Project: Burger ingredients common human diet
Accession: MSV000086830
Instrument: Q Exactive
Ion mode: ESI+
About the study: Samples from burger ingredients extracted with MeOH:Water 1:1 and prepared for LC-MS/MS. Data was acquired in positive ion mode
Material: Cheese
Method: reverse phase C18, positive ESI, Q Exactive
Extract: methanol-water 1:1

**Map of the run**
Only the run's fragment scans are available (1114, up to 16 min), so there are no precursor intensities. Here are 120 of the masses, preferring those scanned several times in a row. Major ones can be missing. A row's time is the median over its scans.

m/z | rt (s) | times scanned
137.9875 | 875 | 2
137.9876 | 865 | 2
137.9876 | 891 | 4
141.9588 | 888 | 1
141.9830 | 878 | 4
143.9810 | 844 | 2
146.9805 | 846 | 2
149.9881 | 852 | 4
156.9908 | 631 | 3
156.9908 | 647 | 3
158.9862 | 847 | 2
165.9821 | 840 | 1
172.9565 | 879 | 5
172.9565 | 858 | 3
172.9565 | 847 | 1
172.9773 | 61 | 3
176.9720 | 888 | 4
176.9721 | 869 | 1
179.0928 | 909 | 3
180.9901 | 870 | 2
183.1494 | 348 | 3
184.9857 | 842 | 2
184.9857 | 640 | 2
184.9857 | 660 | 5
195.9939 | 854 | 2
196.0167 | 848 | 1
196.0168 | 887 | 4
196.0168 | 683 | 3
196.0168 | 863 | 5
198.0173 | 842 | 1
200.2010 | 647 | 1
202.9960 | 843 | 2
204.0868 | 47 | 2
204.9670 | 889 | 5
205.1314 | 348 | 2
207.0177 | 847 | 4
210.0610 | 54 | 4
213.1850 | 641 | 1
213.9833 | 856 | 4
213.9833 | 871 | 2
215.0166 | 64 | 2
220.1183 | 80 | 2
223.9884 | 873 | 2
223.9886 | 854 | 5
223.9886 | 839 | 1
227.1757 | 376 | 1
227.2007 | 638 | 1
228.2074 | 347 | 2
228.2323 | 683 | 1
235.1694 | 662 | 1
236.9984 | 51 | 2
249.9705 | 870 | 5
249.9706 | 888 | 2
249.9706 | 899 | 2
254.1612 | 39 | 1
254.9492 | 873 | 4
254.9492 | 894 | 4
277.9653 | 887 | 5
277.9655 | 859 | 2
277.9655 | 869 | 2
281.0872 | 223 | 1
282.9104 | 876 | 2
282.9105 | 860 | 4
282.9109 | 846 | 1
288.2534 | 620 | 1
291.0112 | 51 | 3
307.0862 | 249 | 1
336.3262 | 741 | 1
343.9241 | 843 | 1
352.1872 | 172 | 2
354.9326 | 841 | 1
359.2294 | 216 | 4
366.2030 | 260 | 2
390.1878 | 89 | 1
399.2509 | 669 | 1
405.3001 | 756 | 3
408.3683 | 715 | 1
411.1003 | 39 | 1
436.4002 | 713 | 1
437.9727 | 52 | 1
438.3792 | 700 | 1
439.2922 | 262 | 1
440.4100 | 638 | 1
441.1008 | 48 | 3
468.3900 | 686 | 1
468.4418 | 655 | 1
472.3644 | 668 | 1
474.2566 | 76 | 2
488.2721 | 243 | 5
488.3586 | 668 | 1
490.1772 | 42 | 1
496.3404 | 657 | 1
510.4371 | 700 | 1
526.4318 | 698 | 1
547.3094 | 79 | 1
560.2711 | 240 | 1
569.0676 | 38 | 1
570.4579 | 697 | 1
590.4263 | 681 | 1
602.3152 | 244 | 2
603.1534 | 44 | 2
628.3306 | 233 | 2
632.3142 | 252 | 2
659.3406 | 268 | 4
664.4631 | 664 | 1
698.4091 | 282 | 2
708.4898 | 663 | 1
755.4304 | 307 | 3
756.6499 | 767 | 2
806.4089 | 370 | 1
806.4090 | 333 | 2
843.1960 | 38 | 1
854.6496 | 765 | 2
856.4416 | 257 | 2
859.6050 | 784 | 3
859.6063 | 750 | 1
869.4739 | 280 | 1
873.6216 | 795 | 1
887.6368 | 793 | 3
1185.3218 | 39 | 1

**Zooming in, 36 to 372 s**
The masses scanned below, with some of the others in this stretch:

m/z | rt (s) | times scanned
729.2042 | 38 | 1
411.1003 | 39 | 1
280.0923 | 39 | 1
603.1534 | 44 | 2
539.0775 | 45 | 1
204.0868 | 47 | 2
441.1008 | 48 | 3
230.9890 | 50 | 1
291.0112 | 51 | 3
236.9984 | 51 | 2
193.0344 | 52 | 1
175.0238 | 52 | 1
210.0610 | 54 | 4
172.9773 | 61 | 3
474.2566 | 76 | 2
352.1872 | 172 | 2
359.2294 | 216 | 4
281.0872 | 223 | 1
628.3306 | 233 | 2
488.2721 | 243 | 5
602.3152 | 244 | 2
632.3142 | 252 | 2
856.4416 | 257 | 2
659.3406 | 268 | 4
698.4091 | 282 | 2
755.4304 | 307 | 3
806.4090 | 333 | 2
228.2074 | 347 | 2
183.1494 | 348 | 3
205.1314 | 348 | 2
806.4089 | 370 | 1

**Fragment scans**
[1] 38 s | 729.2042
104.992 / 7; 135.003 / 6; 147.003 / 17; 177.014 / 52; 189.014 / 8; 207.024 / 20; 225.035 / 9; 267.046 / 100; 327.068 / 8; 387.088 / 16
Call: Formula C25H45O20PS ([M+H]+), rings plus double bonds: 4. No structure assigned.
Annotated peaks: 327.068: C11H20O7PS+ | 267.046: C9H16O5PS+ | 207.024: C7H12O3PS+

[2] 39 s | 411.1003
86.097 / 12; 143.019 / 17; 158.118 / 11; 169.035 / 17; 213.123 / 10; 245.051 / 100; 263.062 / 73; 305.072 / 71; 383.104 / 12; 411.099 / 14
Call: Formula candidates: C12H19N4O12+, score 0.19.

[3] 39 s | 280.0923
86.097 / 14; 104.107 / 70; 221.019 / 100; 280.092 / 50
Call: C8H20NO6P, seen as [M+Na]+; assigned to Glycero-3-phosphocholine, C[N+](C)(C)CCOP(=O)([O-])OCC(O)CO. Estimated probability 0.98. Class: Glycerophospholipids.
Ranked candidates for C8H20NO6P [M+Na]+: Glycero-3-phosphocholine, C[N+](C)(C)CCOP(=O)([O-])OCC(O)CO 98% | none of these 2%
Annotated peaks: 280.092: C8H20NNaO6P+ (precursor) | 221.019: C5H11NaO6P+ (piece *CCOP(=O)([O-])OCC(O)CO) | 104.107: C5H14NO+ choline | 86.097: C5H12N+

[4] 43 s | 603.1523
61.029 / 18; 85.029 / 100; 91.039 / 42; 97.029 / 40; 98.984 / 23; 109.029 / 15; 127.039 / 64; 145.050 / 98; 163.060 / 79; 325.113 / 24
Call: Formula candidates: C23H32NaO17+, score 0.12; C18H36O20P+, score 0.10.

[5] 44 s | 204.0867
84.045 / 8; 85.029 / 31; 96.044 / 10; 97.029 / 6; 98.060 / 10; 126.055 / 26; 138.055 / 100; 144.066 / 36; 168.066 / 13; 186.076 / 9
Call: C8H15NO6, seen as [M+H-H2O]+. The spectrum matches N-acetylglucosamine, CC(O)=NC1C(O)OC(CO)C(O)C1O (MSI level 2). Alternative with the same formula: N-Acetyl-D-Mannosamine (CC(=O)NC(C=O)C(O)C(O)C(O)CO).
Annotated peaks: 186.076: C8H12NO4+ | 168.066: C8H10NO3+ | 144.066: C6H10NO3+ | 138.055: C7H8NO2+ | 126.055: C6H8NO2+ | 98.060: C5H8NO+ | 97.029: C5H5O2+ | 96.044: C5H6NO+ | 84.045: C4H6NO+

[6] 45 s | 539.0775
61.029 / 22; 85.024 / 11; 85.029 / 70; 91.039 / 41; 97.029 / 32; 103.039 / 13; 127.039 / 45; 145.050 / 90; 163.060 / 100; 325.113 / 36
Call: Best ion formula, uncertain: C12H29O19P2+. Another ion of the same compound would help confirm this. Estimated probability 0.55.
Annotated peaks: 163.060: C6H11O5+ | 145.050: C6H9O4+ | 127.039: C6H7O3+ | 103.039: C4H7O3+ | 97.029: C5H5O2+ | 91.039: C3H7O3+ | 85.029: C4H5O2+ | 61.029: C2H5O2+

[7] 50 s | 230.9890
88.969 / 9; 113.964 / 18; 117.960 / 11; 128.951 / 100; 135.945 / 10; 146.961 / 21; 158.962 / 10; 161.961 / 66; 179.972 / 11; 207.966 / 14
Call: Likely inorganic or metal-containing ion. Estimated probability 0.80.

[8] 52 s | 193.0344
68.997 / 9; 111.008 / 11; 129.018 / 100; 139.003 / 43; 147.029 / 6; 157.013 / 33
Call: [M+H]+, C6H8O7, O=C(O)CC(O)(CC(=O)O)C(=O)O, Citric acid [level 2].
Annotated peaks: 157.013: C6H5O5+ | 147.029: C5H7O5+ | 129.018: C5H5O4+ | 111.008: C5H3O3+ | 68.997: C3HO2+

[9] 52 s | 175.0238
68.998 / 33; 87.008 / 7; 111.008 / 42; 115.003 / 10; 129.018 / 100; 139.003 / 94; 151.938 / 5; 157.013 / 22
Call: Comes out with scan 8, and together they fit one molecule, C6H8O7, as [M+H]+ there and [M+H-H2O]+ here. The ion is then C6H7O6+.
Annotated peaks: 157.013: C6H5O5+ | 129.018: C5H5O4+ | 115.003: C4H3O4+ | 111.008: C5H3O3+ | 87.008: C3H3O3+ | 68.998: C3HO2+

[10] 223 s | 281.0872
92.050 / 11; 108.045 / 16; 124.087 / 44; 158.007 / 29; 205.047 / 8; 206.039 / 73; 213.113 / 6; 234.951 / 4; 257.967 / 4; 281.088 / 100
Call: No confident match or formula.

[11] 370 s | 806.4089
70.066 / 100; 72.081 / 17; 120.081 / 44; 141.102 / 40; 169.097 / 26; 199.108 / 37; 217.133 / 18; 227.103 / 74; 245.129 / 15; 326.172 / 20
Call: [M+H]+ of C41H55N7O10; a weak lead is CC(N)C(=O)N1CCCC1C(=O)NC(Cc1ccccc1)C(=O)N1CCCC1C(=O)NC(CCC(=O)O)C(=O)NC(C(=O)NC(Cc1ccccc1)C(=O)O)C(C)C or something close to it. Estimated probability 0.69.
Annotated peaks: 245.129: C14H17N2O2+ | 227.103: C10H15N2O4+ | 217.133: C13H17N2O+ | 199.108: C9H15N2O3+ | 169.097: C8H13N2O2+ | 141.102: C7H13N2O+ | 120.081: C8H10N+ | 72.081: C4H10N+ | 70.066: C4H8N+

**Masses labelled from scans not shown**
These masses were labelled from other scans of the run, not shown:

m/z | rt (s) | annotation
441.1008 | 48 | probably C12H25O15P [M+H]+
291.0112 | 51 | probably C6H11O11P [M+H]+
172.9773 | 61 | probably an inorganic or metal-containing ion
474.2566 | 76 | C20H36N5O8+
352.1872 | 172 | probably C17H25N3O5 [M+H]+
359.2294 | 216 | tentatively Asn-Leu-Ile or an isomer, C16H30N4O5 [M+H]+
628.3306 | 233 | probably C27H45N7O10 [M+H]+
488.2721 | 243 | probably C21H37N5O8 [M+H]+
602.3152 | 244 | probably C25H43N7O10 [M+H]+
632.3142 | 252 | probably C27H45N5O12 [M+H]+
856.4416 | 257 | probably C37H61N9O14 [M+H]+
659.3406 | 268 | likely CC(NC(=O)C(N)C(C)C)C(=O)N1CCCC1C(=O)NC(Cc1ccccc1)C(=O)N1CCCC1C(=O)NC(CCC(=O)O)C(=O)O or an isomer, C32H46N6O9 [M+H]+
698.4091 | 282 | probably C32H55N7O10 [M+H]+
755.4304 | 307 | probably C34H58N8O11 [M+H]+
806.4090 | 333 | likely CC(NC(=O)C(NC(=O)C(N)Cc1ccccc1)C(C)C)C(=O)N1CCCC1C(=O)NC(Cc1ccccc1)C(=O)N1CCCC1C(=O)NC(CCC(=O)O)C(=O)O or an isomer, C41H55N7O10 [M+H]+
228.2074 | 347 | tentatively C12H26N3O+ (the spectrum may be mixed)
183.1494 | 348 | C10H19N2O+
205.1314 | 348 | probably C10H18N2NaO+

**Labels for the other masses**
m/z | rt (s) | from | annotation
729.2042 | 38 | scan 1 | probably C25H45O20PS [M+H]+
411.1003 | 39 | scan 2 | unknown
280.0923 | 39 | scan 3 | Glycero-3-phosphocholine, C8H20NO6P [M+Na]+
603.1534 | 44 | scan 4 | unknown
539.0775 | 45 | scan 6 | tentatively C12H29O19P2+
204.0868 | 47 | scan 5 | putatively N-acetylglucosamine or an isomer, C8H15NO6 [M+H-H2O]+
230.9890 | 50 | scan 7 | probably an inorganic or metal-containing ion
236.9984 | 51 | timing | probably [M+2Na-H]+ of the molecule that gives 193.0344 (putatively Citric acid)
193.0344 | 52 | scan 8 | putatively Citric acid, C6H8O7 [M+H]+
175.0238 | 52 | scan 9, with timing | probably [M+H-H2O]+ of the molecule that gives 193.0344 (putatively Citric acid)
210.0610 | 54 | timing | probably [M+NH4]+ of the molecule that gives 193.0344 (putatively Citric acid)
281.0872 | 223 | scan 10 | unknown
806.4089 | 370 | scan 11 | tentatively CC(N)C(=O)N1CCCC1C(=O)NC(Cc1ccccc1)C(=O)N1CCCC1C(=O)NC(CCC(=O)O)C(=O)NC(C(=O)NC(Cc1ccccc1)C(=O)O)C(C)C or an isomer, C41H55N7O10 [M+H]+

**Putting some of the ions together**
- At 52 s, 4 masses probably come from one molecule, putatively Citric acid (C6H8O7): 193.0344 [M+H]+, 210.0610 [M+NH4]+, 175.0238 [M+H-H2O]+ and 236.9984 [M+2Na-H]+.